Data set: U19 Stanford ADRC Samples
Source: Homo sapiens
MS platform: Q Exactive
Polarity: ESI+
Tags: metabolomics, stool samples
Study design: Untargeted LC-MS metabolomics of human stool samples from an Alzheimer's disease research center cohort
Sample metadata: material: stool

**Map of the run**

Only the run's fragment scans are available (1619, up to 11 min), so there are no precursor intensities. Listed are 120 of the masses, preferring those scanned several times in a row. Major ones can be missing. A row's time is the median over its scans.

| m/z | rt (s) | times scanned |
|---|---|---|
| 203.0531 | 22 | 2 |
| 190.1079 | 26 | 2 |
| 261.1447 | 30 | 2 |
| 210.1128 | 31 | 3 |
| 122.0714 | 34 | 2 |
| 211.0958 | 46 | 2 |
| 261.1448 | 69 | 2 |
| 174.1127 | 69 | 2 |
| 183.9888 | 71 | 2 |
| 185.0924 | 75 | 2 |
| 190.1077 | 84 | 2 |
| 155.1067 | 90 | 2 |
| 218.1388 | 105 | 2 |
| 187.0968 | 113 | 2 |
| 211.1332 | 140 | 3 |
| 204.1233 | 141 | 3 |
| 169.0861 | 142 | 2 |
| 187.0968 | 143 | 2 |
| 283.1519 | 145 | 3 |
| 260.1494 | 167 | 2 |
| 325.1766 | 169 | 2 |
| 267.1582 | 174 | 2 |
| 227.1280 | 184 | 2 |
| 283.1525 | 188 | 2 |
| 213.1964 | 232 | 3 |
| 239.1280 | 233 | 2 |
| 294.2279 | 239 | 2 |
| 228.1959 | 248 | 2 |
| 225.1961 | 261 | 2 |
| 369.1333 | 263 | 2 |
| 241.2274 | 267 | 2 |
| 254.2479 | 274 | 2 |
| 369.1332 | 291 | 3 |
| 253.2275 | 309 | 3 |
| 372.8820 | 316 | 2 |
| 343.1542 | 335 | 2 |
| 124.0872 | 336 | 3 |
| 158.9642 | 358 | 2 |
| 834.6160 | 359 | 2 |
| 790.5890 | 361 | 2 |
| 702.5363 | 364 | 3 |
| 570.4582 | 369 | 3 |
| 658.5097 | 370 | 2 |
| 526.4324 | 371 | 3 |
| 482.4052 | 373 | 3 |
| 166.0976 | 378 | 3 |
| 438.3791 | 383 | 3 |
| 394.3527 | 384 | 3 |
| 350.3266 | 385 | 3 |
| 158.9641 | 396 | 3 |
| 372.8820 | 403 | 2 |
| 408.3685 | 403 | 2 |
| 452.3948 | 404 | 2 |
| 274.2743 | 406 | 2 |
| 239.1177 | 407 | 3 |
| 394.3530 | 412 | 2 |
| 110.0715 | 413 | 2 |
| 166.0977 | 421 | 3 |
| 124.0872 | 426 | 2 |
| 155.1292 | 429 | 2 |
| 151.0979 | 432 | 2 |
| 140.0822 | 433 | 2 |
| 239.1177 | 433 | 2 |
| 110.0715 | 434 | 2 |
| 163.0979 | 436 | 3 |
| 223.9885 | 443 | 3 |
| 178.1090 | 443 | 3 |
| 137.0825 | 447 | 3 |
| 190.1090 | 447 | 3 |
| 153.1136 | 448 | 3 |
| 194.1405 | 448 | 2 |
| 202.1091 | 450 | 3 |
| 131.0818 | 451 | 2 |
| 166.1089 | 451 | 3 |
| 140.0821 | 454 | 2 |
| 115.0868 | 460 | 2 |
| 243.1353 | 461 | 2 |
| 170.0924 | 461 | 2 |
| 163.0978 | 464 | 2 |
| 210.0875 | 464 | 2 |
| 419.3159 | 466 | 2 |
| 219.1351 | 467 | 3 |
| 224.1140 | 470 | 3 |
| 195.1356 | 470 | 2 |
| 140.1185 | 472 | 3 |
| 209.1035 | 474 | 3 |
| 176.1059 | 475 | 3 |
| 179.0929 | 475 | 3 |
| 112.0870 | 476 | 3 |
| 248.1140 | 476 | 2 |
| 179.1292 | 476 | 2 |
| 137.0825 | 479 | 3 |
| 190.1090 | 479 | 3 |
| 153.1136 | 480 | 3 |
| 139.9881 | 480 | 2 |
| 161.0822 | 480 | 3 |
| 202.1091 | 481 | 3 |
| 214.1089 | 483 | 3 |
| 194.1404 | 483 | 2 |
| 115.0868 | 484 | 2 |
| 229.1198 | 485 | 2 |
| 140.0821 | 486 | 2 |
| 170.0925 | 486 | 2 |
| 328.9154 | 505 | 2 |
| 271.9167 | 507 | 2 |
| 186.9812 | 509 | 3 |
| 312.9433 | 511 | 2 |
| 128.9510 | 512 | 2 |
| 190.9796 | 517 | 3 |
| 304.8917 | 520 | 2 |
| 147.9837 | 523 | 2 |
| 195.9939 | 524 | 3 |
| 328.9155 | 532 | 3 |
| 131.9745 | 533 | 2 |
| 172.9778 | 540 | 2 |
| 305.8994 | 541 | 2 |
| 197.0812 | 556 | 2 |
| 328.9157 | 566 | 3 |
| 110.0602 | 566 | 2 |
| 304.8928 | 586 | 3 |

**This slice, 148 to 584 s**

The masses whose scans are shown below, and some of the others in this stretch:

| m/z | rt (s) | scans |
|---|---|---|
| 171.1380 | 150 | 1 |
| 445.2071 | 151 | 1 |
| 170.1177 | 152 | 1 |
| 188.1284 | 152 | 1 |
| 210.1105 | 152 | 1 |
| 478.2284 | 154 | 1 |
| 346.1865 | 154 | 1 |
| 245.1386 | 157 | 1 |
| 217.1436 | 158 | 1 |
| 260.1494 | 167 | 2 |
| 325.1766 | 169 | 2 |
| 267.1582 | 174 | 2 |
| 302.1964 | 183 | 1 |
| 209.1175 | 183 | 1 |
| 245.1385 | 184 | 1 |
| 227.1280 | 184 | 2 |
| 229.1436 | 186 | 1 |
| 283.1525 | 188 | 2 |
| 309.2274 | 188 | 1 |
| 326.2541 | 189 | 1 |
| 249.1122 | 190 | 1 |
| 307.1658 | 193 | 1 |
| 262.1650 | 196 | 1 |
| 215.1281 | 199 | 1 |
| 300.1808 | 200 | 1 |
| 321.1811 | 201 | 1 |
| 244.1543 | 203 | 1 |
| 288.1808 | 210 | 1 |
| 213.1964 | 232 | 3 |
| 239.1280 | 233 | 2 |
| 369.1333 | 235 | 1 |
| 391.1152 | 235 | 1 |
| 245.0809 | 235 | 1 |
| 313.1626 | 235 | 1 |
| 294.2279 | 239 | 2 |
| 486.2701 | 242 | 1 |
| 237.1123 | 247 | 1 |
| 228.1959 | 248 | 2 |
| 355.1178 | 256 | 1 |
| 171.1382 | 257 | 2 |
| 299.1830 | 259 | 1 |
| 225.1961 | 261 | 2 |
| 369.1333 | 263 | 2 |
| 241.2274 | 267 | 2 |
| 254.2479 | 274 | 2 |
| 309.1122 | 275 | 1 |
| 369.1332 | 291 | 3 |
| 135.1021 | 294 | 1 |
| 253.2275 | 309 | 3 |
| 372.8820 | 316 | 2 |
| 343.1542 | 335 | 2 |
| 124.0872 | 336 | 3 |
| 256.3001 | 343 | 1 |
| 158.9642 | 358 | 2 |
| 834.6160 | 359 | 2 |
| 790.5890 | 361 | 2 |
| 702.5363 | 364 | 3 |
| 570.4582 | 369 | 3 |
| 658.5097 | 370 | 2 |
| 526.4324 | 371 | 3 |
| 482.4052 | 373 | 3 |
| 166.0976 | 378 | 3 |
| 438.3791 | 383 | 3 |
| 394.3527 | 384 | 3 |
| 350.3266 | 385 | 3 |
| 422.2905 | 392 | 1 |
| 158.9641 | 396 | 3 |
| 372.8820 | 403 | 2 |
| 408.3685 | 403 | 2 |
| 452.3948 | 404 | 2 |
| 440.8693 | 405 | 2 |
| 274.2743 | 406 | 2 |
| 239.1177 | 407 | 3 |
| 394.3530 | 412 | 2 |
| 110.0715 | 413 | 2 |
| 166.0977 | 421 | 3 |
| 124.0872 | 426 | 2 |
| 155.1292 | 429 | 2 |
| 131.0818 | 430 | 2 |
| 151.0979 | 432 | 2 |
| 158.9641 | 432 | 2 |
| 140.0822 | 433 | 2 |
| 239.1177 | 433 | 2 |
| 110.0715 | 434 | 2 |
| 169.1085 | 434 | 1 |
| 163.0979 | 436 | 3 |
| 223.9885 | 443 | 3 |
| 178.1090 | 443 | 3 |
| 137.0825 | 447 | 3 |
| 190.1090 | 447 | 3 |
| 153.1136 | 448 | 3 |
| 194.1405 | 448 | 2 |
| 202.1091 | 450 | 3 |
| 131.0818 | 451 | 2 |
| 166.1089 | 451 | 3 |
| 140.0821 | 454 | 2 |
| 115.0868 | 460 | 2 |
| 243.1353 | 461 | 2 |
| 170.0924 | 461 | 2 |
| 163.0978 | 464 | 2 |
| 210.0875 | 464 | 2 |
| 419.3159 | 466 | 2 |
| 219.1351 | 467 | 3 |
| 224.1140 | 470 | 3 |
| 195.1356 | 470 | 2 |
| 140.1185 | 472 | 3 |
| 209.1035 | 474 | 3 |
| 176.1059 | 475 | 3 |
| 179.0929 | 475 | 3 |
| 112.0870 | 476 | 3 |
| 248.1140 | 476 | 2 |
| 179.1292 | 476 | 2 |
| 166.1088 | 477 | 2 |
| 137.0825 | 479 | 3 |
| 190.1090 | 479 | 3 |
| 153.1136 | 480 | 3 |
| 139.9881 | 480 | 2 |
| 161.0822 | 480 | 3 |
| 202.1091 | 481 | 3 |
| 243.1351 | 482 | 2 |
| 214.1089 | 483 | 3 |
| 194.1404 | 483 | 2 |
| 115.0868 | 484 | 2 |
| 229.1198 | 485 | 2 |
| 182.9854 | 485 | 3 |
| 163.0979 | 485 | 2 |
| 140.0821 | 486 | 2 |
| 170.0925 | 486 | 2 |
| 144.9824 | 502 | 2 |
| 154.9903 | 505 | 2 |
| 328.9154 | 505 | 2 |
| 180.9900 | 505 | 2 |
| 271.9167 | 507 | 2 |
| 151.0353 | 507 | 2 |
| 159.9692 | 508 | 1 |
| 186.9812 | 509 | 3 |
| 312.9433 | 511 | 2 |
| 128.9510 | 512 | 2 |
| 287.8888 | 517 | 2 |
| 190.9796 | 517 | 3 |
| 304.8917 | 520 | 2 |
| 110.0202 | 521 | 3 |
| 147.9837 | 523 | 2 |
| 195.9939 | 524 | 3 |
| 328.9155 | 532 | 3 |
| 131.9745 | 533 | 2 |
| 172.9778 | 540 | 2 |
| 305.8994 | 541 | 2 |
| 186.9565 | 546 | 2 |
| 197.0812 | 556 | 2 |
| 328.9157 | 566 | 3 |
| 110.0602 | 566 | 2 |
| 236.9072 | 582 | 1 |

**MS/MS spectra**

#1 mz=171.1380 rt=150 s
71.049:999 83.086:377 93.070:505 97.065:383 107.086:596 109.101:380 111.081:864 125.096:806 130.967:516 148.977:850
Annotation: Likely formula C10H18O2 ([M+H]+, ion C10H19O2+). Estimated probability 0.96.
Assigned peaks:
71.049 = C4H7O+
83.086 = C6H11+
93.070 = C7H9+
97.065 = C6H9O+
107.086 = C8H11+
109.101 = C8H13+
111.081 = C7H11O+
125.096 = C8H13O+

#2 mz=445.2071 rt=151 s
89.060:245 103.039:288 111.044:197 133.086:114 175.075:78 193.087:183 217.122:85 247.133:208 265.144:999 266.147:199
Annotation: [M+H]+ of C21H32O10; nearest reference C1(O)C(O)C(CO)OC(OC2CC3(C)COC(C)(C2)C3(O)C=CC(C)=CC(=O)O)C1O, or a close isomer.
Assigned peaks:
111.044 = C6H7O2+
175.075 = C11H11O2+
193.087 = C11H13O3+
217.122 = C14H17O2+
247.133 = C15H19O3+
265.144 = C15H21O4+

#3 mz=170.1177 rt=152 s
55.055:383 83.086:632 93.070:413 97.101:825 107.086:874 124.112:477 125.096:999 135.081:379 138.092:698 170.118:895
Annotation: Composition C9H16NO2+; not identified further. Estimated probability 1.00.
Assigned peaks:
55.055 = C4H7+
83.086 = C6H11+
93.070 = C7H9+
97.101 = C7H13+
107.086 = C8H11+
124.112 = C8H14N+
125.096 = C8H13O+
135.081 = C9H11O+
138.092 = C8H12NO+
170.118 = precursor

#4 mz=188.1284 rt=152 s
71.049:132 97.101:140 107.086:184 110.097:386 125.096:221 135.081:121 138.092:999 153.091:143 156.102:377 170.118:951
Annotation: Likely formula C9H17NO3 ([M+H]+, ion C9H18NO3+). Estimated probability 0.95.
Assigned peaks:
71.049 = C4H7O+
97.101 = C7H13+
107.086 = C8H11+
110.097 = C7H12N+
125.096 = C8H13O+
135.081 = C9H11O+
138.092 = C8H12NO+
153.091 = C9H13O2+
156.102 = C8H14NO2+
170.118 = C9H16NO2+

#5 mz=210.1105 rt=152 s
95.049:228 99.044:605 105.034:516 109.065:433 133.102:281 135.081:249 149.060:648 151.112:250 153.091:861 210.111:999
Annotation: Comes out with scan 4, and together they fit one molecule, C9H17NO3, as [M+H]+ there and [M+Na]+ here. So this ion is probably C9H17NNaO3+.
Assigned peaks:
95.049 = C6H7O+
99.044 = C5H7O2+
105.034 = C7H5O+
109.065 = C7H9O+
135.081 = C9H11O+
153.091 = C9H13O2+
210.111 = precursor

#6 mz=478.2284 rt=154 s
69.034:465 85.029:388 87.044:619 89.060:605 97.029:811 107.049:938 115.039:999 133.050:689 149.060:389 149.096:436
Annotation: Composition C21H36NO11+; not identified further. Estimated probability 1.00. Class: Fatty Acyls.
Assigned peaks:
69.034 = C4H5O+
85.029 = C4H5O2+
87.044 = C4H7O2+
89.060 = C4H9O2+
97.029 = C5H5O2+
107.049 = C7H7O+
115.039 = C5H7O3+
133.050 = C5H9O4+
149.060 = C9H9O2+
149.096 = C10H13O+

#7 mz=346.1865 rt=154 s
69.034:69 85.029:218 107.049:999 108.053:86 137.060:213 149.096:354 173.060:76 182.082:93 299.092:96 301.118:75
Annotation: Likely formula C16H24O7 ([M+NH4]+, ion C16H28NO7+). Estimated probability 0.99.
Structure candidates for C16H24O7 [M+NH4]+, most likely first:
Rhododendrin, CC(CCc1ccc(O)cc1)OC1OC(CO)C(O)C(O)C1O, p=0.47
CC(O)CCc1ccc(OC2OC(CO)C(O)C(O)C2O)cc1, p=0.22
CC(CCc1ccc(O)cc1)OC1C(O)C(O)OC(CO)C1O, p=0.04
CC(CCc1ccc(O)cc1)OC1C(O)OC(CO)C(O)C1O, p=0.03
not listed, p=0.24
Assigned peaks:
69.034 = C4H5O+
85.029 = C4H5O2+
107.049 = C7H7O+
137.060 = C8H9O2+
149.096 = C10H13O+
173.060 = C11H9O2+
182.082 = C9H12NO3+

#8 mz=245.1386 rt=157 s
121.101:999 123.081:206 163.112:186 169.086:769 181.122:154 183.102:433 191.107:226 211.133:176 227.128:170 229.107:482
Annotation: Likely formula C12H20O5 ([M+H]+, ion C12H21O5+). Estimated probability 0.94.
Assigned peaks:
121.101 = C9H13+
123.081 = C8H11O+
163.112 = C11H15O+
169.086 = C9H13O3+
181.122 = C11H17O2+
183.102 = C10H15O3+
191.107 = C12H15O2+
227.128 = C12H19O4+
229.107 = C11H17O5+

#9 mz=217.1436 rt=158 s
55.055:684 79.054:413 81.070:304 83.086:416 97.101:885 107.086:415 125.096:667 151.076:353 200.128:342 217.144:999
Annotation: Composition C11H21O4+; not identified further. Estimated probability 1.00.
Assigned peaks:
55.055 = C4H7+
79.054 = C6H7+
81.070 = C6H9+
83.086 = C6H11+
97.101 = C7H13+
107.086 = C8H11+
125.096 = C8H13O+
151.076 = C9H11O2+
217.144 = precursor

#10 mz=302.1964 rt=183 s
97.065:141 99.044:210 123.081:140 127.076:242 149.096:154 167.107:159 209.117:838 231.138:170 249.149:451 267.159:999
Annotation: Likely formula C15H24O5 ([M+NH4]+, ion C15H28NO5+). Estimated probability 0.98.
Assigned peaks:
97.065 = C6H9O+
99.044 = C5H7O2+
123.081 = C8H11O+
127.076 = C7H11O2+
149.096 = C10H13O+
167.107 = C10H15O2+
209.117 = C12H17O3+
231.138 = C15H19O2+
249.149 = C15H21O3+
267.159 = C15H23O4+

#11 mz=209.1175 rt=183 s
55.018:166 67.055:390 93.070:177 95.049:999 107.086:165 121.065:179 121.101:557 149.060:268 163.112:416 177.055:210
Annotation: Composition C12H17O3+; not identified further. Estimated probability 1.00.
Assigned peaks:
55.018 = C3H3O+
67.055 = C5H7+
93.070 = C7H9+
95.049 = C6H7O+
107.086 = C8H11+
121.065 = C8H9O+
121.101 = C9H13+
149.060 = C9H9O2+
163.112 = C11H15O+

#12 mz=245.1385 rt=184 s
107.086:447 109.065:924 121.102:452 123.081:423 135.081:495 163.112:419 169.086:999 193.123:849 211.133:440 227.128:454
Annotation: Composition C12H21O5+; not identified further. Estimated probability 0.99.
Assigned peaks:
107.086 = C8H11+
109.065 = C7H9O+
121.102 = C9H13+
123.081 = C8H11O+
135.081 = C9H11O+
163.112 = C11H15O+
169.086 = C9H13O3+
227.128 = C12H19O4+

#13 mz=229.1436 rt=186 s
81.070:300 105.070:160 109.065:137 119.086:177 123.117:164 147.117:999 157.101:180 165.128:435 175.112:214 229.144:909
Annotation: C12H20O4, [M+H]+: FA 12:2;O2 or an isomer (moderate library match).
Assigned peaks:
81.070 = C6H9+
105.070 = C8H9+
109.065 = C7H9O+
119.086 = C9H11+
123.117 = C9H15+
147.117 = C11H15+
157.101 = C12H13+
165.128 = C11H17O+
175.112 = C12H15O+
229.144 = precursor

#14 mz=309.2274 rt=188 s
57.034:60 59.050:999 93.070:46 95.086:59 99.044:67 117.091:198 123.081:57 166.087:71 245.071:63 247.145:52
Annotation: Likely formula C15H32O6 ([M+H]+, ion C15H33O6+). Estimated probability 0.92. Class: Organooxygen compounds.
Assigned peaks:
57.034 = C3H5O+
59.050 = C3H7O+
93.070 = C7H9+
95.086 = C7H11+
99.044 = C5H7O2+
117.091 = C6H13O2+
123.081 = C8H11O+

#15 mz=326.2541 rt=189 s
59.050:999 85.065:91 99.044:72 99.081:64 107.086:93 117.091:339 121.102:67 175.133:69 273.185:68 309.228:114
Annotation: Elutes with scan 14, and the two masses fit one molecule, C15H32O6, as [M+H]+ there and [M+NH4]+ here. [M+NH4]+ of C15H32O6, probably PPG (5), CC(O)COC(C)COC(C)COC(C)COC(C)CO. Estimated probability 0.76. Class: Organooxygen compounds.
Structure candidates for C15H32O6 [M+NH4]+, most likely first:
PPG (5), CC(O)COC(C)COC(C)COC(C)COC(C)CO, p=0.76
CC(O)COCC(C)OC(C)COCC(C)OC(C)CO, p=0.06
OCCCOCCCOCCCOCCCOCCCO, p=0.05
CC(O)COC(C)COCC(C)OCC(C)OCC(C)O, p=0.04
not listed, p=0.09
Assigned peaks:
59.050 = C3H7O+
85.065 = C5H9O+
99.044 = C5H7O2+
99.081 = C6H11O+
107.086 = C8H11+
117.091 = C6H13O2+
121.102 = C9H13+
175.133 = C9H19O3+
309.228 = C15H33O6+

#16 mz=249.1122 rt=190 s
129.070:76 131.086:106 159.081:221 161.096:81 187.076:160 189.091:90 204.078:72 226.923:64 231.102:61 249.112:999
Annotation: Composition C14H17O4+; not identified further. Estimated probability 1.00.
Assigned peaks:
129.070 = C10H9+
131.086 = C10H11+
159.081 = C11H11O+
161.096 = C11H13O+
187.076 = C12H11O2+
189.091 = C12H13O2+
204.078 = C12H12O3+•
231.102 = C14H15O3+
249.112 = precursor

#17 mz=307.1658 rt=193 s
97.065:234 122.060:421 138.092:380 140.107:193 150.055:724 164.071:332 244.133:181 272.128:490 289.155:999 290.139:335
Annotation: Composition C16H23N2O4+; not identified further. Estimated probability 0.98.
Assigned peaks:
97.065 = C6H9O+
122.060 = C7H8NO+
138.092 = C8H12NO+
140.107 = C8H14NO+
150.055 = C8H8NO2+
164.071 = C9H10NO2+
244.133 = C15H18NO2+
272.128 = C16H18NO3+
289.155 = C16H21N2O3+
290.139 = C16H20NO4+

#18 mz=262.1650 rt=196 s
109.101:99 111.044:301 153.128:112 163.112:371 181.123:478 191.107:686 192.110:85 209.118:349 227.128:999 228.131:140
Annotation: Likely formula C12H20O5 ([M+NH4]+, ion C12H24NO5+). Estimated probability 0.99.
Assigned peaks:
109.101 = C8H13+
111.044 = C6H7O2+
153.128 = C10H17O+
163.112 = C11H15O+
181.123 = C11H17O2+
191.107 = C12H15O2+
209.118 = C12H17O3+
227.128 = C12H19O4+

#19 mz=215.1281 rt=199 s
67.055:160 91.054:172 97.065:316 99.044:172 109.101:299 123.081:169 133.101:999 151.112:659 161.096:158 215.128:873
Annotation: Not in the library, but it fragments like Dodecanedioic acid (O=C(O)CCCCCCCCCCC(=O)O) offset by -16.0313 = -CH4. Likely C11H18O4, observed as [M+H]+. The scaffold is a hypothesis.
Assigned peaks:
67.055 = C5H7+
91.054 = C7H7+
97.065 = C6H9O+
99.044 = C5H7O2+
109.101 = C8H13+
133.101 = C10H13+
151.112 = C10H15O+
161.096 = C11H13O+
215.128 = precursor

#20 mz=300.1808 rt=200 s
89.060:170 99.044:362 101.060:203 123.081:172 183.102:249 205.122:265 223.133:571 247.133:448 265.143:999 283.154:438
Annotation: Likely formula C15H22O5 ([M+NH4]+, ion C15H26NO5+). Estimated probability 0.95.
Assigned peaks:
89.060 = C4H9O2+
99.044 = C5H7O2+
101.060 = C5H9O2+
123.081 = C8H11O+
183.102 = C10H15O3+
205.122 = C13H17O2+
223.133 = C13H19O3+
247.133 = C15H19O3+
265.143 = C15H21O4+
283.154 = C15H23O5+

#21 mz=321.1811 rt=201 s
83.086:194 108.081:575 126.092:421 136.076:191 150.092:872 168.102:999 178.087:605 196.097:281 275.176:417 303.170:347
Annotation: Likely formula C17H24N2O4 ([M+H]+, ion C17H25N2O4+). Estimated probability 0.92.
Assigned peaks:
83.086 = C6H11+
108.081 = C7H10N+
126.092 = C7H12NO+
136.076 = C8H10NO+
150.092 = C9H12NO+
168.102 = C9H14NO2+
178.087 = C10H12NO2+
196.097 = C10H14NO3+
275.176 = C16H23N2O2+
303.170 = C17H23N2O3+

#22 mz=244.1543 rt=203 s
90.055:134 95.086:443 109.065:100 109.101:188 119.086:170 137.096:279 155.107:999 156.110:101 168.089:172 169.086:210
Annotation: Composition C12H22NO4+; not identified further. Estimated probability 1.00.
Assigned peaks:
90.055 = C3H8NO2+
95.086 = C7H11+
109.065 = C7H9O+
109.101 = C8H13+
119.086 = C9H11+
137.096 = C9H13O+
155.107 = C9H15O2+
169.086 = C9H13O3+

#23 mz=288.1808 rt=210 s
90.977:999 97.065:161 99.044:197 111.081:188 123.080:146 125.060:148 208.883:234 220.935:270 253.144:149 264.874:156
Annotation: Ion formula probably C14H26NO5+. Another ion of the same compound would help confirm this. Some main peaks are unassigned, so the spectrum may be mixed.

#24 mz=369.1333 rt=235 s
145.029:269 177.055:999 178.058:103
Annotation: [M+H]+ of C21H20O6, probably curcumin, COc1cc(C=CC(=O)CC(=O)C=Cc2ccc(O)c(OC)c2)ccc1O. Estimated probability 0.86. Class: Diarylheptanoids.
Structure candidates for C21H20O6 [M+H]+, most likely first:
curcumin, COc1cc(C=CC(=O)CC(=O)C=Cc2ccc(O)c(OC)c2)ccc1O, p=0.86
COc1ccc(C=CC(=O)CC(=O)C=Cc2cccc(O)c2OC)cc1O, p=0.03
not listed, p=0.11
Assigned peaks:
145.029 = C9H5O2+
177.055 = C10H9O3+ feruloyl acylium

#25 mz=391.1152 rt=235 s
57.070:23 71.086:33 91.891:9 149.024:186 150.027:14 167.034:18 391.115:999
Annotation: Comes out with scan 24, and together they fit one molecule, C21H20O6, as [M+H]+ there and [M+Na]+ here. That would make the ion C21H20NaO6+.
Structure candidates for C21H20O6 [M+Na]+, most likely first:
curcumin, COc1cc(C=CC(=O)CC(=O)C=Cc2ccc(O)c(OC)c2)ccc1O, p=0.18
not listed, p=0.82
Assigned peaks:
57.070 = C4H9+
71.086 = C5H11+
149.024 = C8H5O3+
167.034 = C8H7O4+
391.115 = precursor

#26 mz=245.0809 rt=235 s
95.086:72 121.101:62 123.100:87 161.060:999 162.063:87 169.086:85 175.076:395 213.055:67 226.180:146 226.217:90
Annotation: Ion formula probably C14H13O4+. A better scan would help confirm this. Estimated probability 0.81.
Assigned peaks:
161.060 = C10H9O2+
175.076 = C11H11O2+
213.055 = C13H9O3+

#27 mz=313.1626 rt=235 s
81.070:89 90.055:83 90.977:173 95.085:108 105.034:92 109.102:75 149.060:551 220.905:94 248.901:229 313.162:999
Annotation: Likely formula C14H26O6 ([M+Na]+, ion C14H26NaO6+). Another ion of the same compound would help confirm this. Estimated probability 0.92.
Assigned peaks:
81.070 = C6H9+
95.085 = C7H11+
105.034 = C7H5O+
109.102 = C8H13+
149.060 = C9H9O2+
313.162 = precursor

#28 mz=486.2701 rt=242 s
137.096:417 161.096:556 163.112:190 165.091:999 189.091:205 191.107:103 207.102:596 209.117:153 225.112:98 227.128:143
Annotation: Likely formula C24H36O9 ([M+NH4]+, ion C24H40NO9+). Estimated probability 0.91.
Assigned peaks:
137.096 = C9H13O+
161.096 = C11H13O+
163.112 = C11H15O+
165.091 = C10H13O2+
189.091 = C12H13O2+
191.107 = C12H15O2+
207.102 = C12H15O3+
209.117 = C12H17O3+
225.112 = C12H17O4+
227.128 = C12H19O4+

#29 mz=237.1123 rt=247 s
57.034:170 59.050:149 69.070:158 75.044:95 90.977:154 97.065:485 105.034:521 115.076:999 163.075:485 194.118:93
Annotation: Likely formula C13H16O4 ([M+H]+, ion C13H17O4+). Estimated probability 0.95. Class: Benzene and substituted derivatives.
Assigned peaks:
57.034 = C3H5O+
59.050 = C3H7O+
69.070 = C5H9+
75.044 = C3H7O2+
97.065 = C6H9O+
105.034 = C7H5O+
115.076 = C6H11O2+
163.075 = C10H11O2+

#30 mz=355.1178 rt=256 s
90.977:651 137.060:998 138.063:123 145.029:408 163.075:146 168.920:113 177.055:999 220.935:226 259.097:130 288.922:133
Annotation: Likely formula C20H18O6 ([M+H]+, ion C20H19O6+). Estimated probability 0.85.
Structure candidates for C20H18O6 [M+H]+, most likely first:
COc1cc(C=CC(=O)C(=C=O)Cc2ccc(O)c(OC)c2)ccc1O, p=0.13
COc1cc(C=CC(=O)CC(=O)C=Cc2ccc(O)c(O)c2)ccc1O, p=0.07
1,6-bis(4-hydroxy-3-methoxyphenyl)hexa-1,5-diene-3,4-dione, COc1cc(C=CC(=O)C(=O)C=Cc2ccc(O)c(OC)c2)ccc1O, p=0.04
not listed, p=0.76
Assigned peaks:
137.060 = C8H9O2+
145.029 = C9H5O2+
163.075 = C10H11O2+
177.055 = C10H9O3+
259.097 = C15H15O4+

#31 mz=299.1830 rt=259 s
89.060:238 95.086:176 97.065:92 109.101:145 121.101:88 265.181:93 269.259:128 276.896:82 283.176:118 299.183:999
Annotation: Likely formula C14H28O5 ([M+Na]+, ion C14H28NaO5+). Another ion of the same compound would help confirm this. Estimated probability 0.90.
Assigned peaks:
89.060 = C4H9O2+
95.086 = C7H11+
97.065 = C6H9O+
109.101 = C8H13+
121.101 = C9H13+
299.183 = precursor

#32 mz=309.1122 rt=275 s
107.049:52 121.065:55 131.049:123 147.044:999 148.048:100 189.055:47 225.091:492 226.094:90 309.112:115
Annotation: [M+H]+, C19H16O4, O=C(C=Cc1ccc(O)cc1)CC(=O)C=Cc1ccc(O)cc1, Bisdemethoxycurcumin [level 2] The isomer 5-hydroxy-1,7-bis(4-hydroxyphenyl)hepta-1,4,6-trien-3-one (O=C(C=Cc1ccc(O)cc1)C=C(O)C=Cc1ccc(O)cc1) fits about as well. Compound class: Phenylpropanoids and polyketides > Diarylheptanoids.
Assigned peaks:
107.049 = C7H7O+
121.065 = C8H9O+
131.049 = C9H7O+
147.044 = C9H7O2+
189.055 = C11H9O3+
225.091 = C15H13O2+
309.112 = precursor

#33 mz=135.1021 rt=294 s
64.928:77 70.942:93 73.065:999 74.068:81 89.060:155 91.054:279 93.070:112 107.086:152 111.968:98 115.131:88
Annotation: [M+H]+ of C6H14O3, probably 2-(2-Ethoxyethoxy)ethanol, CCOCCOCCO. Estimated probability 0.78. Class: Organooxygen compounds. A better scan would help confirm this.
Structure candidates for C6H14O3 [M+H]+, most likely first:
2-(2-Ethoxyethoxy)ethanol, CCOCCOCCO, p=0.78
not listed, p=0.22
Assigned peaks:
73.065 = C4H9O+ from *CCOCC
89.060 = C4H9O2+

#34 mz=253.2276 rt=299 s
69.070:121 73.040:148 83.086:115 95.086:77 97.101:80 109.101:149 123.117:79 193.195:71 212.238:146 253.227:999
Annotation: Composition C15H29N2O+; not identified further. Estimated probability 0.96.
Assigned peaks:
69.070 = C5H9+
73.040 = C2H5N2O+
83.086 = C6H11+
95.086 = C7H11+
97.101 = C7H13+
109.101 = C8H13+
123.117 = C9H15+
193.195 = C14H25+
253.227 = precursor

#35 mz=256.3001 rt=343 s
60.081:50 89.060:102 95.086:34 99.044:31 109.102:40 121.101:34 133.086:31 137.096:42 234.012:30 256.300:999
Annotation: Ion formula probably C17H38N+. The call may need more than this one scan.

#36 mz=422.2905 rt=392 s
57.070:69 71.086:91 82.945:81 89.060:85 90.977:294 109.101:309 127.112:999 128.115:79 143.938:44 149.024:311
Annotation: Composition C24H40NO5+; not identified further. Estimated probability 0.94.
Structure candidates for C24H36O5 [M+NH4]+, most likely first:
CCCCC(CC)COC(=O)c1ccccc1C(=O)OCC(CC)CCC(C)=O (in silico), p=0.11
not listed, p=0.89
Assigned peaks:
57.070 = C4H9+
71.086 = C5H11+
109.101 = C8H13+
127.112 = C8H15O+
149.024 = C8H5O3+

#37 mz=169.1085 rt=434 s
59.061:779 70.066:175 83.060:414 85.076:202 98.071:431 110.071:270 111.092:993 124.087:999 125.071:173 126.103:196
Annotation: Composition C7H13N4O+; not identified further. Estimated probability 0.96.
Assigned peaks:
59.061 = C2H7N2+
70.066 = C4H8N+
83.060 = C4H7N2+
85.076 = C4H9N2+
98.071 = C4H8N3+
110.071 = C5H8N3+
111.092 = C6H11N2+
124.087 = C6H10N3+
125.071 = C6H9N2O+
126.103 = C6H12N3+

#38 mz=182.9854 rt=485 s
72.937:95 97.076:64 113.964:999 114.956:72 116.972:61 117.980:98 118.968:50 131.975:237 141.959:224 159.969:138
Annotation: Likely inorganic or metal-containing ion. Estimated probability 0.80.

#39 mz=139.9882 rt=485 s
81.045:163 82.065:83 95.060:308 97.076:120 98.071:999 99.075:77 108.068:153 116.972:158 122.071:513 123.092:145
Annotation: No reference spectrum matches. Formula: undetermined.

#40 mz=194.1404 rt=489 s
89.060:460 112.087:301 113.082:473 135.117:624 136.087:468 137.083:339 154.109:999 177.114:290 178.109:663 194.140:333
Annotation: Ion formula probably C9H16N5+. Estimated probability 0.57.
Assigned peaks:
112.087 = C5H10N3+
113.082 = C4H9N4+
136.087 = C7H10N3+
137.083 = C6H9N4+
154.109 = C6H12N5+
178.109 = C8H12N5+
194.140 = precursor

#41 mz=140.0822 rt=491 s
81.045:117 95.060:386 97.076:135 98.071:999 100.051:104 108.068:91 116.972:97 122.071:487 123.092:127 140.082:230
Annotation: Likely formula C6H9N3O ([M+H]+, ion C6H10N3O+). Estimated probability 0.84.
Assigned peaks:
81.045 = C4H5N2+
95.060 = C5H7N2+
97.076 = C5H9N2+
98.071 = C4H8N3+
100.051 = C3H6N3O+
122.071 = C6H8N3+
140.082 = precursor

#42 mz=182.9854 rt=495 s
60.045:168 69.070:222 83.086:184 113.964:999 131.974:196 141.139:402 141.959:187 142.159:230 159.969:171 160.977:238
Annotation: Probably not a sample metabolite as such: iron adduct ion, FeC5H7N2O2+. Estimated probability 0.84.

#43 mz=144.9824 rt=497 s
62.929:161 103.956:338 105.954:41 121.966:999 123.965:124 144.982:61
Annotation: Likely inorganic or metal-containing ion. Estimated probability 0.80.

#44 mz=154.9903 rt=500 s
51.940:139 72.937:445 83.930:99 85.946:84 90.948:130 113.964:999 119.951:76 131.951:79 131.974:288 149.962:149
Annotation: Likely inorganic or metal-containing ion. Estimated probability 0.80.

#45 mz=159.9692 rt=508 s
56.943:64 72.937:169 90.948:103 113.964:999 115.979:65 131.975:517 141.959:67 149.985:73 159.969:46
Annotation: Likely inorganic or metal-containing ion. Estimated probability 0.80.

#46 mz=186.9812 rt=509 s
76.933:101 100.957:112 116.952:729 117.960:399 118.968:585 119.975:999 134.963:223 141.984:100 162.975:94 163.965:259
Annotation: Likely inorganic or metal-containing ion. Estimated probability 0.80.

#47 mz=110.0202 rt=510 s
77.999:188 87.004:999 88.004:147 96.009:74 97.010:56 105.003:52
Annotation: Likely inorganic or metal-containing ion. A better scan would help confirm this. Estimated probability 0.89.

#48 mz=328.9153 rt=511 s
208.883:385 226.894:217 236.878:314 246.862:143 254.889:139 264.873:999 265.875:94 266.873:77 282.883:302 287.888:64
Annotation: Likely inorganic or metal-containing ion. Estimated probability 0.80.

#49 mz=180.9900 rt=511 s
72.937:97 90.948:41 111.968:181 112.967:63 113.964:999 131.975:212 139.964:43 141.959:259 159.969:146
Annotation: Likely inorganic or metal-containing ion. Estimated probability 0.80.

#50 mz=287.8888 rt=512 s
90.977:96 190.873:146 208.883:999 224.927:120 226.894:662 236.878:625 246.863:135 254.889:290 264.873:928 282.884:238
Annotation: Likely inorganic or metal-containing ion. Estimated probability 0.80.

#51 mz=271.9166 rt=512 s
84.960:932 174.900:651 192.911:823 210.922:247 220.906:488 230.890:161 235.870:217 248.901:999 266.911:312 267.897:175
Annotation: Likely inorganic or metal-containing ion. Estimated probability 0.80.

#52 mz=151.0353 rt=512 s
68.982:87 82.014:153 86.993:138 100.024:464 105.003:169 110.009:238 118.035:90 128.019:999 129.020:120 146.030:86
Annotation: Probably not a sample metabolite as such: magnesium adduct ion, MgC5H7N2O2+. Estimated probability 0.79.

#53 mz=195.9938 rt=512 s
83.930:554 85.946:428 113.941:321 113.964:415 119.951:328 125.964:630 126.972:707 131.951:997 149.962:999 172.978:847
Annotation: Likely inorganic or metal-containing ion. Estimated probability 0.80.

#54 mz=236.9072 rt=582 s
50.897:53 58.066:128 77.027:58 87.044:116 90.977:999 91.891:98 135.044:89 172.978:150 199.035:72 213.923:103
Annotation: Likely inorganic or metal-containing ion. Estimated probability 0.80.

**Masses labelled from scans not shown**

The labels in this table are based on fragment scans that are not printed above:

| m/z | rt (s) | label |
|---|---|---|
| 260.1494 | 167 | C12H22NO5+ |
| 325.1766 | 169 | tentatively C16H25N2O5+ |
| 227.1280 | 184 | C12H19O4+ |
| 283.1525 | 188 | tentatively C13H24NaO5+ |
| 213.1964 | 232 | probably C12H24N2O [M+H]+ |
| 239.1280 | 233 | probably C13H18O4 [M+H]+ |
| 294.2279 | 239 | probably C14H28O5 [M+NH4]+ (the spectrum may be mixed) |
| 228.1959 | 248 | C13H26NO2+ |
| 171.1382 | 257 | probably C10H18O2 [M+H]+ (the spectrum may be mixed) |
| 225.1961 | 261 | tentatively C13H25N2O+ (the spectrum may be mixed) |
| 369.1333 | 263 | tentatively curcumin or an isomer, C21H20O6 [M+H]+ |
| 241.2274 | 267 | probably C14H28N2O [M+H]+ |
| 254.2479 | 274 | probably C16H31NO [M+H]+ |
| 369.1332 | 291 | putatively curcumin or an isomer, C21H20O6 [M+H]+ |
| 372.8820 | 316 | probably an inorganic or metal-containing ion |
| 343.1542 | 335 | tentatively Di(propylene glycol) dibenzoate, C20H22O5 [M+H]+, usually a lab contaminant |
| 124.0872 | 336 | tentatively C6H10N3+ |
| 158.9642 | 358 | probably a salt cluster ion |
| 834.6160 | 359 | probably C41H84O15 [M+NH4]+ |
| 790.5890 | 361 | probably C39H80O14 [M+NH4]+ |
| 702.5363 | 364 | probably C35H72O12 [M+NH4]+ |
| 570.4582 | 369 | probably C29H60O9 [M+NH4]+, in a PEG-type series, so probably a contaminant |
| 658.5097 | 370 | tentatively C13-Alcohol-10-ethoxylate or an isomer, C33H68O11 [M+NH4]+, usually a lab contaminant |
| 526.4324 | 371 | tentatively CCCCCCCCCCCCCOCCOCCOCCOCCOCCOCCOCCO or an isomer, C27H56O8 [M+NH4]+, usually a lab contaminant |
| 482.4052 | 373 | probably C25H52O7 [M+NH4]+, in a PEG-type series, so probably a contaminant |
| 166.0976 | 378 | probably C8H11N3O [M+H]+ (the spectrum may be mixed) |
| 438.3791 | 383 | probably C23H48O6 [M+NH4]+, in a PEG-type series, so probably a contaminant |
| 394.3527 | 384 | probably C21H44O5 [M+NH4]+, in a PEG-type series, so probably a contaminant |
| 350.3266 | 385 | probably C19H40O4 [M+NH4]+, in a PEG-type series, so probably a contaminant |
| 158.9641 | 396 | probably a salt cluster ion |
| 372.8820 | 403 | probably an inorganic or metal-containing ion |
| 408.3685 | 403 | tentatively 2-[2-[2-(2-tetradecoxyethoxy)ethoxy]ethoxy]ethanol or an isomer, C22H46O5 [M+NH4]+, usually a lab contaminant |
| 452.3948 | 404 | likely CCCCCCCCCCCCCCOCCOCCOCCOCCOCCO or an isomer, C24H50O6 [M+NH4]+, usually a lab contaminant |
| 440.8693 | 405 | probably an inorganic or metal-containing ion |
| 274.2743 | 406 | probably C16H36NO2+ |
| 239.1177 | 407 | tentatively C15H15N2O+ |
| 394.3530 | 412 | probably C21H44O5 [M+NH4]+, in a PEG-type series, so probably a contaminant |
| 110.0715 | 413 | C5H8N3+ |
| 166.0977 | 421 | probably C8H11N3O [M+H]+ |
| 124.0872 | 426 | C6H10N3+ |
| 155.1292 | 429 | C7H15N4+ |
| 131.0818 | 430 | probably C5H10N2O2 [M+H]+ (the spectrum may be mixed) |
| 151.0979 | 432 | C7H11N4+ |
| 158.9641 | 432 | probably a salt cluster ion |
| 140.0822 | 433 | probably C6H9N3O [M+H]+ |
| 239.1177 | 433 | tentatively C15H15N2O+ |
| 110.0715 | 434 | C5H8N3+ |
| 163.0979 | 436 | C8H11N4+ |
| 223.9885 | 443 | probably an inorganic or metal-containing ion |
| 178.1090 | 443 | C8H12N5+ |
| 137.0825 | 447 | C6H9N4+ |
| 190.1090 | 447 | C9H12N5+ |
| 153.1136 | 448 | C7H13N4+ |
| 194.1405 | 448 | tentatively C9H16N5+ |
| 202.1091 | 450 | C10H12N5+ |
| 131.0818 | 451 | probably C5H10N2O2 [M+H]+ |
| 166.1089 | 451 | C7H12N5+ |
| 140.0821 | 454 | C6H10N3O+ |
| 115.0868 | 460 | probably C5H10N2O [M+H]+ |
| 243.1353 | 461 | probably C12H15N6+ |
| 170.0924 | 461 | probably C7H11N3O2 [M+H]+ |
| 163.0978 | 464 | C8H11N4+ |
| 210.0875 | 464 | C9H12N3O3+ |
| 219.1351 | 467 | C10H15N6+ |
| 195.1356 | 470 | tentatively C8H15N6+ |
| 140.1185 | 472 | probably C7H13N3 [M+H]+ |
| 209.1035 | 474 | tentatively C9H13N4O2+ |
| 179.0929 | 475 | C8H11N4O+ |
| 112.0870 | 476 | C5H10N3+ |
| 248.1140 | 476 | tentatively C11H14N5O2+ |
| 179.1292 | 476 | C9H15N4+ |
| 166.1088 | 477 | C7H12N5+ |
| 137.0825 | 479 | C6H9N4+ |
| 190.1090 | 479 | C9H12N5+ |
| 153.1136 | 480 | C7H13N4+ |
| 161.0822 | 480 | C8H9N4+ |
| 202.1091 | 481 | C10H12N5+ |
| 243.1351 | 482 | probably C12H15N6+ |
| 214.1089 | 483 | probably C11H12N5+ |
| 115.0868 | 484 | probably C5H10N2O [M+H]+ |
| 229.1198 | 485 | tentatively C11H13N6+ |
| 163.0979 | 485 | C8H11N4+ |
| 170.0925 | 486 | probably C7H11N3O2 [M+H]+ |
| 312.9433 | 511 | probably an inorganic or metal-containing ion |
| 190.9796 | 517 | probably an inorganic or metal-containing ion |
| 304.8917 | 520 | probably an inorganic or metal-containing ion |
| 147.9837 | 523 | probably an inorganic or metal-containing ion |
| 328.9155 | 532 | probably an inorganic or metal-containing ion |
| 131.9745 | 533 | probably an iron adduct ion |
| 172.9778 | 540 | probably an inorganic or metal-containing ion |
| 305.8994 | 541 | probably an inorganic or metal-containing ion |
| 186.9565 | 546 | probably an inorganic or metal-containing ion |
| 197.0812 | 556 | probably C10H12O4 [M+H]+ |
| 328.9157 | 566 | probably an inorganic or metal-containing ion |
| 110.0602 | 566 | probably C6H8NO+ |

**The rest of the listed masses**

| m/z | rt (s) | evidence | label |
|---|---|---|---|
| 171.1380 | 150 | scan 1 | probably C10H18O2 [M+H]+ |
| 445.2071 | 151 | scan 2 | tentatively CC(C=CC1(O)C2(C)COC1(C)CC(OC1OC(CO)C(O)C(O)C1O)C2)=CC(=O)O or an isomer, C21H32O10 [M+H]+ |
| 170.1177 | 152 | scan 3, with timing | probably [M+H-H2O]+ of the molecule that gives 188.1284 (C9H17NO3) |
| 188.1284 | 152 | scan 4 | probably C9H17NO3 [M+H]+ |
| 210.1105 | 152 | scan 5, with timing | probably [M+Na]+ of the molecule that gives 188.1284 (C9H17NO3) |
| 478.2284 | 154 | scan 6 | C21H36NO11+ |
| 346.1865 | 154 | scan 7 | probably C16H24O7 [M+NH4]+ |
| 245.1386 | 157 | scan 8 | probably C12H20O5 [M+H]+ |
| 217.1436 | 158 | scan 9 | C11H21O4+ |
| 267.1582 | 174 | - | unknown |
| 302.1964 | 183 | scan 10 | probably C15H24O5 [M+NH4]+ |
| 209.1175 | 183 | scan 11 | C12H17O3+ |
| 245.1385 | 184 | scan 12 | C12H21O5+ |
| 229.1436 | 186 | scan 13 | tentatively FA 12:2;O2 or an isomer, C12H20O4 [M+H]+ |
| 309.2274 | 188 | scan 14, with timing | probably [M+H]+ of the molecule that gives 326.2541 (likely PPG (5)), usually a lab contaminant |
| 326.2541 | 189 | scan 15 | likely PPG (5), C15H32O6 [M+NH4]+, usually a lab contaminant |
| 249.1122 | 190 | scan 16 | C14H17O4+ |
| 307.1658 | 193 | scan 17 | C16H23N2O4+ |
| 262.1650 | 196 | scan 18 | probably C12H20O5 [M+NH4]+ |
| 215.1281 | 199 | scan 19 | probably C11H18O4 [M+H]+ |
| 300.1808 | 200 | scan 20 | probably C15H22O5 [M+NH4]+ |
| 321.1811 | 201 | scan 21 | probably C17H24N2O4 [M+H]+ |
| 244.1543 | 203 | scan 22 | C12H22NO4+ |
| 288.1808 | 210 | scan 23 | tentatively C14H26NO5+ (the spectrum may be mixed) |
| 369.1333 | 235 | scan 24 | likely curcumin, C21H20O6 [M+H]+ |
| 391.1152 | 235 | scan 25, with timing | probably [M+Na]+ of the molecule that gives 369.1333 (likely curcumin) |
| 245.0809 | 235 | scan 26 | tentatively C14H13O4+ |
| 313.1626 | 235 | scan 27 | probably C14H26O6 [M+Na]+ |
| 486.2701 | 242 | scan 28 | probably C24H36O9 [M+NH4]+ |
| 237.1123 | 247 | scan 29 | probably C13H16O4 [M+H]+ |
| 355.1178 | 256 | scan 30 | probably C20H18O6 [M+H]+ |
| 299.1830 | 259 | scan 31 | probably C14H28O5 [M+Na]+ |
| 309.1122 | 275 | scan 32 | putatively Bisdemethoxycurcumin or an isomer, C19H16O4 [M+H]+ |
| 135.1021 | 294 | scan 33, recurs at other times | likely 2-(2-Ethoxyethoxy)ethanol, C6H14O3 [M+H]+, usually a lab contaminant (perhaps background, or a peak's tail) |
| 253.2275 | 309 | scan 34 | C15H29N2O+ |
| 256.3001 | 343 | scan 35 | tentatively C17H38N+ |
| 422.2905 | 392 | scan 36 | C24H40NO5+ |
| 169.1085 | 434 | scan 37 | C7H13N4O+ |
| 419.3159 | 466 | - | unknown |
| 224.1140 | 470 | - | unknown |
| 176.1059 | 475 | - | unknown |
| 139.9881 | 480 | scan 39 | unknown |
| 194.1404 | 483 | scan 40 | tentatively C9H16N5+ |
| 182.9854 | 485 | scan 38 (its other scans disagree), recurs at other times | probably an inorganic or metal-containing ion (perhaps background, or a peak's tail) |
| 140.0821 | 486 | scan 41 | probably C6H9N3O [M+H]+ |
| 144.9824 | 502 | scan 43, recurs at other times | probably an inorganic or metal-containing ion (perhaps background, or a peak's tail) |
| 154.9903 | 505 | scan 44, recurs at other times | probably an inorganic or metal-containing ion (perhaps background, or a peak's tail) |
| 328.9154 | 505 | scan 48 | probably an inorganic or metal-containing ion |
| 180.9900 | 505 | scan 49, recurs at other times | probably an inorganic or metal-containing ion (perhaps background, or a peak's tail) |
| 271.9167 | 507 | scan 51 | probably an inorganic or metal-containing ion |
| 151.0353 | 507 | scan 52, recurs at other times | probably a magnesium adduct ion (perhaps background, or a peak's tail) |
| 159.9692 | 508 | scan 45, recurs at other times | probably an inorganic or metal-containing ion (perhaps background, or a peak's tail) |
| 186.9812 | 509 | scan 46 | probably an inorganic or metal-containing ion |
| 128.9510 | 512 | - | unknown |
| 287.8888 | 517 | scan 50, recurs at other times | probably an inorganic or metal-containing ion (perhaps background, or a peak's tail) |
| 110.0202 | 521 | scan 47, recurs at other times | probably an inorganic or metal-containing ion (perhaps background, or a peak's tail) |
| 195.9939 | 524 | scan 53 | probably an inorganic or metal-containing ion |
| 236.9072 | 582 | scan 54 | probably an inorganic or metal-containing ion |

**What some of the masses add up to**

- At 152 s, 3 masses probably come from one molecule, C9H17NO3: 188.1284 [M+H]+, 210.1105 [M+Na]+ and 170.1177 [M+H-H2O]+.
- At 189 s, 2 masses probably come from one molecule, likely PPG (5) (C15H32O6), usually a lab contaminant: 326.2541 [M+NH4]+ and 309.2274 [M+H]+.
- At 235 s, 2 masses probably come from one molecule, likely curcumin (C21H20O6): 369.1333 [M+H]+ and 391.1152 [M+Na]+.